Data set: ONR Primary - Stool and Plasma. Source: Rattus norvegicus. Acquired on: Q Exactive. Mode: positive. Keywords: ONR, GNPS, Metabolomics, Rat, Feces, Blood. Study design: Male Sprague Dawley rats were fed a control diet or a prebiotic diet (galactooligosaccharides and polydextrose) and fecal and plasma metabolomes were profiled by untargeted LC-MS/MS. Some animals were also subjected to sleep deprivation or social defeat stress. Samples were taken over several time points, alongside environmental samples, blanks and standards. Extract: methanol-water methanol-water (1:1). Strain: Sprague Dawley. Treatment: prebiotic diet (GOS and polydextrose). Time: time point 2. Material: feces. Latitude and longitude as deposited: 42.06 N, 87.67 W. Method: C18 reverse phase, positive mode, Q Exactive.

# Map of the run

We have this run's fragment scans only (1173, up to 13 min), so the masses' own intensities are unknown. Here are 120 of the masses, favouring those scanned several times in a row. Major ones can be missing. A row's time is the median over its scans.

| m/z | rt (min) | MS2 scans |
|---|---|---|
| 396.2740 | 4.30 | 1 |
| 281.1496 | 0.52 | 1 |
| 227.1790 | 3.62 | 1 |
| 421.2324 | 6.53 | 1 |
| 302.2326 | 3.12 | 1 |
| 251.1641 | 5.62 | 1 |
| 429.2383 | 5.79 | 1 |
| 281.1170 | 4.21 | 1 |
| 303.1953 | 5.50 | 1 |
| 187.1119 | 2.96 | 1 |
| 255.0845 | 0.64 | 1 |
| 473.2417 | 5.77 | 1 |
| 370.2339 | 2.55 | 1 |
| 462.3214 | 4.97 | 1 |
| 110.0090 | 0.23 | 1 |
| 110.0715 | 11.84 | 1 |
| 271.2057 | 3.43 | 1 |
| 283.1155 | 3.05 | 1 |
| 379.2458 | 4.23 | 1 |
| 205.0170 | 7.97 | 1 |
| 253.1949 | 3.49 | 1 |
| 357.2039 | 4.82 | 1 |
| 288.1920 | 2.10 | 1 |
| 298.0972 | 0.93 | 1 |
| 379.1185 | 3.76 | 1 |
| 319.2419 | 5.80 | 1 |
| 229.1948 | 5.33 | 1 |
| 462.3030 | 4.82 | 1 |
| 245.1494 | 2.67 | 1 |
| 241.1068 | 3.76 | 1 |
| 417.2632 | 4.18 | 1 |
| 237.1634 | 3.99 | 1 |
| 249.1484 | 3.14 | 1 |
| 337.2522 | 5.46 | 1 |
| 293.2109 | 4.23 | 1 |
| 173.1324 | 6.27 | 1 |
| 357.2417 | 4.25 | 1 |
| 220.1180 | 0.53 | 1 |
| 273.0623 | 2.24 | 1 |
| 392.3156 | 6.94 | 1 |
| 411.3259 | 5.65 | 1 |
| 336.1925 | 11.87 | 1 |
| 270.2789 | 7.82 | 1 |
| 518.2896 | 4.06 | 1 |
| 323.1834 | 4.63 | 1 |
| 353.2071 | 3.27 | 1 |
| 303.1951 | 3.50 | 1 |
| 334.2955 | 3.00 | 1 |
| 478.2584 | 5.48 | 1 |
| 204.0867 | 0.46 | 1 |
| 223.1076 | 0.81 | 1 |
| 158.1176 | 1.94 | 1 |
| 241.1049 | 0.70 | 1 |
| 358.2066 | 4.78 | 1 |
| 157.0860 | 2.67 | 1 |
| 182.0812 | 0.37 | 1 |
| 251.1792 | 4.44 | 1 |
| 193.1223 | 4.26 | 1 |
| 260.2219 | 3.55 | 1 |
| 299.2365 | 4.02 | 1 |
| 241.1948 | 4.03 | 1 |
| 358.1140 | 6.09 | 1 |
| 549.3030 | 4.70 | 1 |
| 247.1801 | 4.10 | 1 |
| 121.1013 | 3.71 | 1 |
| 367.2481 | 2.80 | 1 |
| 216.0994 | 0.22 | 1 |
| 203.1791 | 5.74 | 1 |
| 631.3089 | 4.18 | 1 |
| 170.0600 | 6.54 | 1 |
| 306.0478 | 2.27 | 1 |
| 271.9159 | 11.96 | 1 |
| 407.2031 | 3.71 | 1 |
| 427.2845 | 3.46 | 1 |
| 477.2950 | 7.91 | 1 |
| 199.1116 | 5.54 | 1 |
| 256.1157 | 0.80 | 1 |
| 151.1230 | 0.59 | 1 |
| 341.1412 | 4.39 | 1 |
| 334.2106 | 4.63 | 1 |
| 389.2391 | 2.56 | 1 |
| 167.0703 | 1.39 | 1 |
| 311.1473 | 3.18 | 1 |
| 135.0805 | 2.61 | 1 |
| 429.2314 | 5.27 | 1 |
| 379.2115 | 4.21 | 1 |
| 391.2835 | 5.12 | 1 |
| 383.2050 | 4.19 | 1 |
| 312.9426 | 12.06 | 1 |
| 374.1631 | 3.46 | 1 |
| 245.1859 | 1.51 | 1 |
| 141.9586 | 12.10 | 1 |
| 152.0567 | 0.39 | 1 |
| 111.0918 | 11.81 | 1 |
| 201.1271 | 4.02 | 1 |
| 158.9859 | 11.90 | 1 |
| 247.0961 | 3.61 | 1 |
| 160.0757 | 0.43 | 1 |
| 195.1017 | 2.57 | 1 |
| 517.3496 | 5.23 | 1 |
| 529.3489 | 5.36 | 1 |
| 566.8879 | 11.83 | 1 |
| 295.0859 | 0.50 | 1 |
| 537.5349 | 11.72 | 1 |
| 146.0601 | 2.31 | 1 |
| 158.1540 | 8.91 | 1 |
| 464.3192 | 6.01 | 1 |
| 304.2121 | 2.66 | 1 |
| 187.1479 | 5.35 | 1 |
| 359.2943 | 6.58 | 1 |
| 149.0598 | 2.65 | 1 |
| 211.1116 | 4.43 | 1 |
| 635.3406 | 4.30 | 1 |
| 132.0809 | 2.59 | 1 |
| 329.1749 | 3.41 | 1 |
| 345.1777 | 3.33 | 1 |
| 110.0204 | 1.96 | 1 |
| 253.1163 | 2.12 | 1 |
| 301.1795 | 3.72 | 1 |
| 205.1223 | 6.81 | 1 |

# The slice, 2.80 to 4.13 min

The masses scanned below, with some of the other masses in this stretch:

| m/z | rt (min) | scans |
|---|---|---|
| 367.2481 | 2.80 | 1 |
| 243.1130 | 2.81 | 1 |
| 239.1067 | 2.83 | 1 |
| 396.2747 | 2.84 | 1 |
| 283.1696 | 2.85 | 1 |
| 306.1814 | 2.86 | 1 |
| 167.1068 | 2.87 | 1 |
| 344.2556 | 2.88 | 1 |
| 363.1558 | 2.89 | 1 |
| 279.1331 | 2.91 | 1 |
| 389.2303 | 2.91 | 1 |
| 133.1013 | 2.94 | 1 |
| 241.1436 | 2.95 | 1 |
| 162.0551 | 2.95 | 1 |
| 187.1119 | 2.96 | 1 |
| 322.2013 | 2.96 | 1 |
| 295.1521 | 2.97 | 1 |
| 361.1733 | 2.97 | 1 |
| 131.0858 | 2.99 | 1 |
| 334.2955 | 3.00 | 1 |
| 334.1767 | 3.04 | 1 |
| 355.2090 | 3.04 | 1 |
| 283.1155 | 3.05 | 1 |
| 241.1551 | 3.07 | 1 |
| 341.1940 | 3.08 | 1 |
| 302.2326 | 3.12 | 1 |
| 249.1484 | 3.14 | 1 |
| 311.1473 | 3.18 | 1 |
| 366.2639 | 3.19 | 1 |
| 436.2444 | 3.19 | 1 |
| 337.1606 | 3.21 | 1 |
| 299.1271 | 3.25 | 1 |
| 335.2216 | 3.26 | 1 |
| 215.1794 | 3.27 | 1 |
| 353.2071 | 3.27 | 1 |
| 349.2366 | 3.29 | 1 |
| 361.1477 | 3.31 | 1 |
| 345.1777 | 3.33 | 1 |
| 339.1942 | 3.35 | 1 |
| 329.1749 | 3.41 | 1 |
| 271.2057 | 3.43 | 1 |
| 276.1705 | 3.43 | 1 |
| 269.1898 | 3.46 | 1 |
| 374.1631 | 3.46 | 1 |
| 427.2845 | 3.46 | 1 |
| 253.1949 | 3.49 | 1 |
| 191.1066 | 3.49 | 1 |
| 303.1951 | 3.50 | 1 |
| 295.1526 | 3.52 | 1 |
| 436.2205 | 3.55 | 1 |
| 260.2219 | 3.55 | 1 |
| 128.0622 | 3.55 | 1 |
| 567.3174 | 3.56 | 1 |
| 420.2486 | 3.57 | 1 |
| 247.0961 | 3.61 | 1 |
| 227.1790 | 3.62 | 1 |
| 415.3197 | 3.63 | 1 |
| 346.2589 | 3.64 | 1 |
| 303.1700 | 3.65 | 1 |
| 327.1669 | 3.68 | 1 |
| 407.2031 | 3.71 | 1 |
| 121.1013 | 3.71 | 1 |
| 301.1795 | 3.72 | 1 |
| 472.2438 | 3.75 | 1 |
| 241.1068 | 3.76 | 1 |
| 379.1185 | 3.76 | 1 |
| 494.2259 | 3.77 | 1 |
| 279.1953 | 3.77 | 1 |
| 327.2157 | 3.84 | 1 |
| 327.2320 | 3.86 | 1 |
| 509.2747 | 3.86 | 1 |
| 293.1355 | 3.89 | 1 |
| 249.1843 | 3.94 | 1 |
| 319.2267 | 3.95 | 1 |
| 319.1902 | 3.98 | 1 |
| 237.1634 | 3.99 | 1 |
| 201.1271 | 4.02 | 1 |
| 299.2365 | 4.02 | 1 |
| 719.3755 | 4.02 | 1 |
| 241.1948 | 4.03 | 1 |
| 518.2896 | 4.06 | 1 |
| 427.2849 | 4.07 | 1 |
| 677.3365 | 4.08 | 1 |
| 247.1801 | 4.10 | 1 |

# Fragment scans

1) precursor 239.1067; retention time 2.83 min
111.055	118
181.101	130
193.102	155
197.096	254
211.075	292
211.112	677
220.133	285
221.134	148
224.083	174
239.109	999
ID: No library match. No formula scored well. Losses from the precursor: CO to 211.112, C2H4 to 211.075, C2H2O to 197.096, CH2O2 to 193.102.

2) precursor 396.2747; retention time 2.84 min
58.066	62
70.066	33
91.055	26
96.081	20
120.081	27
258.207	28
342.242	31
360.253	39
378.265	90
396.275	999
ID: C22H38NO5+; most likely C22H37NO5 as [M+H]+. No structure assigned. Estimated probability 0.70.
Peaks:
58.066 C3H8N+
70.066 C4H8N+
91.055 C7H7+
96.081 C6H10N+
120.081 C8H10N+
258.207 C14H28NO3+
360.253 C22H34NO3+
378.265 C22H36NO4+
396.275 C22H38NO5+ precursor

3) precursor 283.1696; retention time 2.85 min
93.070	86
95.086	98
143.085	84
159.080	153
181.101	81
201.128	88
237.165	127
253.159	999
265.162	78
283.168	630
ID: Composition C19H23O2+; not identified further. A better scan would help confirm this. Estimated probability 0.96.
Peaks:
93.070 C7H9+
95.086 C7H11+
143.085 C11H11+
159.080 C11H11O+
181.101 C14H13+
201.128 C14H17O+
253.159 C18H21O+
283.168 C19H23O2+ precursor

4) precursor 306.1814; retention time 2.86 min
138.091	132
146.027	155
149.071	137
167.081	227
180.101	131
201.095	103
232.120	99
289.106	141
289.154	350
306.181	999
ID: Best ion formula, uncertain: C16H24N3O3+. Estimated probability 0.81.
Peaks:
138.091 C8H12NO+
149.071 C8H9N2O+
167.081 C8H11N2O2+
180.101 C10H14NO2+
289.154 C16H21N2O3+
306.181 C16H24N3O3+ precursor

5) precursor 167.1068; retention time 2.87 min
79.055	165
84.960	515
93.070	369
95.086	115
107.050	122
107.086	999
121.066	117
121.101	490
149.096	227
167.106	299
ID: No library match. No formula scored well. Losses from the precursor: H2O to 149.096, CH2O2 to 121.101, C2H6O to 121.066, C2H4O2 to 107.086. Fragments with one fitting formula: 149.096 C10H13O+, 121.101 C9H13+, 121.066 C8H9O+, 107.086 C8H11+, 107.050 C7H7O+, 95.086 C7H11+, 93.070 C7H9+, 79.055 C6H7+.

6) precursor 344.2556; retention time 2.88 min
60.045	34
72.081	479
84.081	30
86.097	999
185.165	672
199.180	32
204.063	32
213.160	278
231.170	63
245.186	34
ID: C17H34N3O4+; most likely C17H33N3O4 as [M+H]+. No structure assigned. Estimated probability 0.99. Likely class: Polypeptides.
Candidates for C17H33N3O4 [M+H]+, with the chance of each:
Val-Ile-Ile, CCC(C)C(NC(=O)C(NC(=O)C(N)C(C)C)C(C)CC)C(=O)O 0.06
Val-Ile-Leu, CCC(C)C(NC(=O)C(N)C(C)C)C(=O)NC(CC(C)C)C(=O)O 0.04
Val-Leu-Ile, CCC(C)C(NC(=O)C(CC(C)C)NC(=O)C(N)C(C)C)C(=O)O 0.03
something else 0.87
Peaks:
72.081 C4H10N+
86.097 C5H12N+
185.165 C10H21N2O+
213.160 C11H21N2O2+
231.170 C11H23N2O3+

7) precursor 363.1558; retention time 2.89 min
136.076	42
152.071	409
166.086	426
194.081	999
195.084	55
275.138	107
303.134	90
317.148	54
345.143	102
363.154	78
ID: Best ion formula, uncertain: C21H24NaO4+. Another ion of the same compound would help confirm this. Some main peaks are unassigned, so the spectrum may be mixed.

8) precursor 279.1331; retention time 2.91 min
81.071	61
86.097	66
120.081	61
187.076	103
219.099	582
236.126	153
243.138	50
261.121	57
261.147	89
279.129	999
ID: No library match. No formula scored well. Fragments with one fitting formula: 120.081 C8H10N+, 86.097 C5H12N+, 81.071 C6H9+.

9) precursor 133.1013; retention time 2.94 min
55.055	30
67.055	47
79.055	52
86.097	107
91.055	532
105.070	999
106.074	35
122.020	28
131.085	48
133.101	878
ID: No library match. No formula scored well. Losses from the precursor: C2H4 to 105.070, C3H6 to 91.055. Fragments with one fitting formula: 105.070 C8H9+, 91.055 C7H7+, 79.055 C6H7+. Often a marker: 91.055 (benzyl or tropylium); isomers are possible.

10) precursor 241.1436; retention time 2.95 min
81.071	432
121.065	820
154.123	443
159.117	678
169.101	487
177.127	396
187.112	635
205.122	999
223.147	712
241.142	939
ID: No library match. No formula scored well. Losses from the precursor: 2 H2O to 205.122, 3 H2O to 187.112, CH2O2 + H2O to 177.127. Fragments with one fitting formula: 121.065 C8H9O+.

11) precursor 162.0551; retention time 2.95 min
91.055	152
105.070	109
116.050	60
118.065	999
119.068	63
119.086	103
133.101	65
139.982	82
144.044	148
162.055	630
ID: C9H8NO2+; most likely C9H7NO2 as [M+H]+. No structure assigned. Estimated probability 0.97.
Candidates for C9H7NO2 [M+H]+, with the chance of each:
Indole-3-carboxylic acid, O=C(O)c1c[nH]c2ccccc12 0.15
something else 0.85
Peaks:
91.055 C7H7+
116.050 C8H6N+
118.065 C8H8N+
144.044 C9H6NO+
162.055 C9H8NO2+ precursor

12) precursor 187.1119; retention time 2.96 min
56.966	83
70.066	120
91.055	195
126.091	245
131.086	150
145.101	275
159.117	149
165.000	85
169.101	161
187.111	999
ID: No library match. No formula scored well. Losses from the precursor: H2O to 169.101, CO to 159.117, C2H2O to 145.101. Fragments with one fitting formula: 169.101 C13H13+, 159.117 C12H15+, 131.086 C10H11+, 91.055 C7H7+. Often a marker: 91.055 (benzyl or tropylium); isomers are possible.

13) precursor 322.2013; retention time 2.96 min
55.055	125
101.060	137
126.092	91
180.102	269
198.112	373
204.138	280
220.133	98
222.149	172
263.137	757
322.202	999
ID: Composition C18H28NO4+; not identified further. Estimated probability 0.98.
Peaks:
55.055 C4H7+
101.060 C5H9O2+
126.092 C7H12NO+
180.102 C10H14NO2+
198.112 C10H16NO3+
204.138 C13H18NO+
220.133 C13H18NO2+
222.149 C13H20NO2+
322.202 C18H28NO4+ precursor

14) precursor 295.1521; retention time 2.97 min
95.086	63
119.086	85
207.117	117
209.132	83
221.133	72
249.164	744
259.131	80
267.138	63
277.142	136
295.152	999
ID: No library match. Formula candidates: C20H23S+ 0.17. Losses from the precursor: H2O to 277.142, 2 H2O to 259.131. Fragments with one fitting formula: 119.086 C9H11+, 95.086 C7H11+.

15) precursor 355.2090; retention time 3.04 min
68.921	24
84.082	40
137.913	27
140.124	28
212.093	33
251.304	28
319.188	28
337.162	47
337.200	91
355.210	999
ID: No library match. No formula scored well. Losses from the precursor: H2O to 337.200, 2 H2O to 319.188.

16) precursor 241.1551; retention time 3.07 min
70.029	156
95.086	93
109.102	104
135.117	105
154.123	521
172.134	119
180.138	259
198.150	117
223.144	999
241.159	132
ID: Composition C12H21N2O3+; not identified further. Estimated probability 0.92.
Peaks:
70.029 C3H4NO+
95.086 C7H11+
109.102 C8H13+
135.117 C10H15+
154.123 C9H16NO+
172.134 C9H18NO2+
180.138 C11H18NO+
198.150 C11H20NO2+
223.144 C12H19N2O2+

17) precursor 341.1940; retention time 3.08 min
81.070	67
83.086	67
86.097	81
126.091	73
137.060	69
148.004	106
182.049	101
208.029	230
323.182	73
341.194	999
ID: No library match. No formula scored well. Fragments with one fitting formula: 126.091 C7H12NO+, 86.097 C5H12N+, 83.086 C6H11+, 81.070 C6H9+. Often a marker: 86.097 (leucine or isoleucine immonium); isomers are possible.

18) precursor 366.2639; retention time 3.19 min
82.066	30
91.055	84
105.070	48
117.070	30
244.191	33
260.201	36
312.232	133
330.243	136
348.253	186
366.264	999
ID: C21H36NO4+; most likely C21H35NO4 as [M+H]+. No structure assigned. Estimated probability 0.90.
Peaks:
82.066 C5H8N+
91.055 C7H7+
105.070 C8H9+
117.070 C9H9+
244.191 C13H26NO3+
260.201 C17H26NO+
312.232 C21H30NO+
330.243 C21H32NO2+
348.253 C21H34NO3+
366.264 C21H36NO4+ precursor

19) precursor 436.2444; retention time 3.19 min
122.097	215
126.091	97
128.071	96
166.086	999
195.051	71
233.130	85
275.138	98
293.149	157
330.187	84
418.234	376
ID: C22H34N3O6+; most likely C22H33N3O6 as [M+H]+. No structure assigned. Estimated probability 0.91.
Peaks:
122.097 C8H12N+
126.091 C7H12NO+
128.071 C6H10NO2+
166.086 C9H12NO2+
293.149 C15H21N2O4+
418.234 C22H32N3O5+

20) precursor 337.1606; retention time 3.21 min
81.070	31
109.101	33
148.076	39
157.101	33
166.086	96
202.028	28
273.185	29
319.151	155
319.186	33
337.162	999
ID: C13H25N2O8+ fits the precursor's mass; [M+H]+ of C13H24N2O8. Structure not assigned.
Peaks:
81.070 C6H9+
109.101 C8H13+
148.076 C9H10NO+
157.101 C12H13+
166.086 C9H12NO2+
319.151 C13H23N2O7+
337.162 C13H25N2O8+ precursor

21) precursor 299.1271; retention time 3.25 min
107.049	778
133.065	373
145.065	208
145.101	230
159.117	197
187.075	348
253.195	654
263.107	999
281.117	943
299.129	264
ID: Composition C18H19O4+; not identified further. Estimated probability 1.00. Likely class: Furanoid lignans.
Peaks:
107.049 C7H7O+
133.065 C9H9O+
145.065 C10H9O+
145.101 C11H13+
159.117 C12H15+
187.075 C12H11O2+
263.107 C18H15O2+
281.117 C18H17O3+
299.129 C18H19O4+ precursor

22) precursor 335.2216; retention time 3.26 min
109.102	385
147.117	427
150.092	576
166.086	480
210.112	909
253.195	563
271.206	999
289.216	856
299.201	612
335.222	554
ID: Composition C20H31O4+; not identified further. Estimated probability 1.00.
Candidates for C20H30O4 [M+H]+, with the chance of each:
C=CC1(C)CC(O)C2(CCC3C(C)(C(=O)O)CCCC3(C)C2=O)C1 0.10
something else 0.90
Peaks:
109.102 C8H13+
147.117 C11H15+
253.195 C19H25+
271.206 C19H27O+
289.216 C19H29O2+
299.201 C20H27O2+
335.222 C20H31O4+ precursor

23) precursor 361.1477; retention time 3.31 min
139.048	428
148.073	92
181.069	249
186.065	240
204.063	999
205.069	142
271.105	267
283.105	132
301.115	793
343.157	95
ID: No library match. No formula scored well.

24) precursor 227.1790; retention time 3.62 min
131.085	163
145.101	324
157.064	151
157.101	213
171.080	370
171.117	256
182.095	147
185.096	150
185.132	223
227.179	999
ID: Composition C17H23+; not identified further. A better scan would help confirm this. Estimated probability 0.98.
Peaks:
131.085 C10H11+
145.101 C11H13+
157.101 C12H13+
171.117 C13H15+
185.132 C14H17+
227.179 C17H23+ precursor

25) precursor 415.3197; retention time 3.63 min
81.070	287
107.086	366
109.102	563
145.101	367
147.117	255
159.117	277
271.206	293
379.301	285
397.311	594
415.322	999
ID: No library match. No formula scored well. Losses from the precursor: H2O to 397.311. Fragments with one fitting formula: 159.117 C12H15+, 147.117 C11H15+, 145.101 C11H13+, 109.102 C8H13+, 107.086 C8H11+, 81.070 C6H9+.

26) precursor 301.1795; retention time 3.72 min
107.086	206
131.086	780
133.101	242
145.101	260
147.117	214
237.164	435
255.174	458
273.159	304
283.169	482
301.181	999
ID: Composition C19H25O3+; not identified further. Estimated probability 1.00.
Peaks:
107.086 C8H11+
131.086 C10H11+
133.101 C10H13+
145.101 C11H13+
147.117 C11H15+
237.164 C18H21+
255.174 C18H23O+
283.169 C19H23O2+
301.181 C19H25O3+ precursor

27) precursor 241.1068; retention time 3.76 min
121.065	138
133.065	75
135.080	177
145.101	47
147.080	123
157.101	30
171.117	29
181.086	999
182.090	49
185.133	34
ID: C12H17O5+; most likely C12H16O5 as [M+H]+. No structure assigned. Estimated probability 0.91.
Peaks:
121.065 C8H9O+
133.065 C9H9O+
135.080 C9H11O+
145.101 C11H13+
147.080 C10H11O+
181.086 C10H13O3+

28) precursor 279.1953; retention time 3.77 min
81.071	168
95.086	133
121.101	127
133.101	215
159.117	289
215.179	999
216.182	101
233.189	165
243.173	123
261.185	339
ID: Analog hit: 12,15-dihydroxy-7-methyl-8-oxabicyclo[11.3.0]hexadeca-2,10-dien-9-one | CC1CCCC=CC2CC(O)CC2C(O)C=CC(=O)O1 | [M+H-H2O]+ | delta +16.0313 | +CH4. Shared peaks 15, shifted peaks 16. Ion formula C17H27O3+. The link is tentative.
Peaks:
81.071 C6H9+
95.086 C7H11+
121.101 C9H13+
133.101 C10H13+
159.117 C12H15+
215.179 C16H23+
233.189 C16H25O+
261.185 C17H25O2+

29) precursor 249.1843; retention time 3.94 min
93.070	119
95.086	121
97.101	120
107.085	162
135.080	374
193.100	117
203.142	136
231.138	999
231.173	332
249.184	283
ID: Best ion formula, uncertain: C16H25O2+.

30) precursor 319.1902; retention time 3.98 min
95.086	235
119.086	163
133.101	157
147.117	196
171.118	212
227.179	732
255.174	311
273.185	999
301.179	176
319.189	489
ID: Level 3: related to the [M+H]+ ion of Gibberellin A12, C=C1CC23CC1CCC2C1(C)CCCC(C)(C(=O)O)C1C3C(=O)O, with -CH2 (-14.0157 Da). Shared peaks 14, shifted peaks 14. So [M+H]+ of C19H26O4. The link is tentative.
Peaks:
95.086 C7H11+
119.086 C9H11+
133.101 C10H13+
147.117 C11H15+
171.118 C13H15+
227.179 C17H23+
255.174 C18H23O+
273.185 C18H25O2+
301.179 C19H25O3+
319.189 C19H27O4+ precursor

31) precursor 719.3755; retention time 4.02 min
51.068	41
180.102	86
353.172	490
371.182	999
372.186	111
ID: Best ion formula, uncertain: C40H56NaO10+.

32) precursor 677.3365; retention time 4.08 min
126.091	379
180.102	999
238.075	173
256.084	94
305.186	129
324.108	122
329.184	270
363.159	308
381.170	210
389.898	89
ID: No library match. No formula scored well. Fragments with one fitting formula: 126.091 C7H12NO+.

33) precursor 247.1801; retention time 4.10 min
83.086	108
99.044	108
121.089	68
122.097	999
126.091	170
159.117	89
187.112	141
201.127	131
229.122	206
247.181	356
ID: Composition C15H23N2O+; not identified further. Estimated probability 0.98.
Peaks:
83.086 C6H11+
122.097 C8H12N+
126.091 C7H12NO+
159.117 C12H15+
187.112 C13H15O+
201.127 C14H17O+
247.181 C15H23N2O+ precursor

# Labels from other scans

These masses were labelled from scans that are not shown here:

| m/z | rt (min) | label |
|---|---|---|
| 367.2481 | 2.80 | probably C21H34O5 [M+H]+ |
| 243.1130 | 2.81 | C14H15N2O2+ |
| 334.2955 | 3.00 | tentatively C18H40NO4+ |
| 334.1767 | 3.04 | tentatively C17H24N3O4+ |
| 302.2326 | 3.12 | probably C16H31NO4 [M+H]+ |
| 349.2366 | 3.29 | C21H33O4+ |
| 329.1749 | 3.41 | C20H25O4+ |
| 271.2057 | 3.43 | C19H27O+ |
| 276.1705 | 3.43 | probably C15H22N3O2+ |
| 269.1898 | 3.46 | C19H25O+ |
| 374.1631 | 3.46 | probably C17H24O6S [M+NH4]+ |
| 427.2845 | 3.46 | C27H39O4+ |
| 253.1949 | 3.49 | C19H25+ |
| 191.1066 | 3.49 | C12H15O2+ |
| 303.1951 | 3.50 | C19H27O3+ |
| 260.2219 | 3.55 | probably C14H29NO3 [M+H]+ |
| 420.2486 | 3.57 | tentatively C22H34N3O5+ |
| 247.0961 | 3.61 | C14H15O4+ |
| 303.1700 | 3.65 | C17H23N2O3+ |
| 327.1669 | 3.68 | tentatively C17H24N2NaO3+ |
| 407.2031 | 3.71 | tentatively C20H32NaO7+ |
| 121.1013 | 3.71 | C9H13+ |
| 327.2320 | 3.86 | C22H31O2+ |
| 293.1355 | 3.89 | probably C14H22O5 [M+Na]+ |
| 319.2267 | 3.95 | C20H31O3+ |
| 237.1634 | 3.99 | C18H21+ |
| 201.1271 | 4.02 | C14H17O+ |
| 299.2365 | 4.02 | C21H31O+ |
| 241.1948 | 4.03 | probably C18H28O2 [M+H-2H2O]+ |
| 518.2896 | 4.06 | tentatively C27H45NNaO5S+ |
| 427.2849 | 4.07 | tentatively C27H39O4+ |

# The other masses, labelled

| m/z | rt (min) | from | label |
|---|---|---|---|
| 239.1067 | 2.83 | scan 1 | unknown |
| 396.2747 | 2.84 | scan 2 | probably C22H37NO5 [M+H]+ |
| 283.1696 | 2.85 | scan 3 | probably C19H23O2+ |
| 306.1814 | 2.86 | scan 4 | tentatively C16H24N3O3+ |
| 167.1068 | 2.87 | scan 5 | unknown |
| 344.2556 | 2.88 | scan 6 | probably C17H33N3O4 [M+H]+ |
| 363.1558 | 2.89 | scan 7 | tentatively C21H24NaO4+ (the spectrum may be mixed) |
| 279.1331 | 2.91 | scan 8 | unknown |
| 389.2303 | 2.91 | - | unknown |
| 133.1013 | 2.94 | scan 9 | unknown |
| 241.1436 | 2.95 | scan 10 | unknown |
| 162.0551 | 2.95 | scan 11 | probably C9H7NO2 [M+H]+ |
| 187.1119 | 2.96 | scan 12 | unknown |
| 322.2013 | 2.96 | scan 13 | C18H28NO4+ |
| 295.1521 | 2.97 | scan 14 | unknown |
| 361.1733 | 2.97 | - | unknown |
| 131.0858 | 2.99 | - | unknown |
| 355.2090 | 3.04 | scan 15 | unknown |
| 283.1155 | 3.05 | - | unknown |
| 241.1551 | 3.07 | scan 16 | C12H21N2O3+ |
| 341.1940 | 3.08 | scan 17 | unknown |
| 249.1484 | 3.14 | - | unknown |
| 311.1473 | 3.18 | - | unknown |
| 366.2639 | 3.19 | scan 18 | probably C21H35NO4 [M+H]+ |
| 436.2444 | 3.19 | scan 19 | probably C22H33N3O6 [M+H]+ |
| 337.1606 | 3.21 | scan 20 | probably C13H24N2O8 [M+H]+ |
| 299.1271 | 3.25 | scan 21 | C18H19O4+ |
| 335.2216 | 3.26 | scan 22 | C20H31O4+ |
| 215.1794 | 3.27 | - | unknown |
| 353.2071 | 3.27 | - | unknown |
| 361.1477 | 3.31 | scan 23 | unknown |
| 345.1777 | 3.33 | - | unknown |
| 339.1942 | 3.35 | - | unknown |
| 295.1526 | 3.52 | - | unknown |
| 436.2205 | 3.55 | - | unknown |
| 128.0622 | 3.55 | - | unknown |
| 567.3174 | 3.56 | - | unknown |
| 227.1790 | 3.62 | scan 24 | probably C17H23+ |
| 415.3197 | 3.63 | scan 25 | unknown |
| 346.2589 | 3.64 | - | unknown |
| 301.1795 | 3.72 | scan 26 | C19H25O3+ |
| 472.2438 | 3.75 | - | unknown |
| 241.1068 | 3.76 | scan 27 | probably C12H16O5 [M+H]+ |
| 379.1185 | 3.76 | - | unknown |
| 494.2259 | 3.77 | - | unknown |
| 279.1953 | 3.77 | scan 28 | C17H27O3+ |
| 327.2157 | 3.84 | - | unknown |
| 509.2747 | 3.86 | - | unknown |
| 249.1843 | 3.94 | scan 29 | tentatively C16H25O2+ |
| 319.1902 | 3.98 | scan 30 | probably C19H26O4 [M+H]+ |
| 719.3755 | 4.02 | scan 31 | tentatively C40H56NaO10+ |
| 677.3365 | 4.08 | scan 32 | unknown |
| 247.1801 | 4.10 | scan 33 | C15H23N2O+ |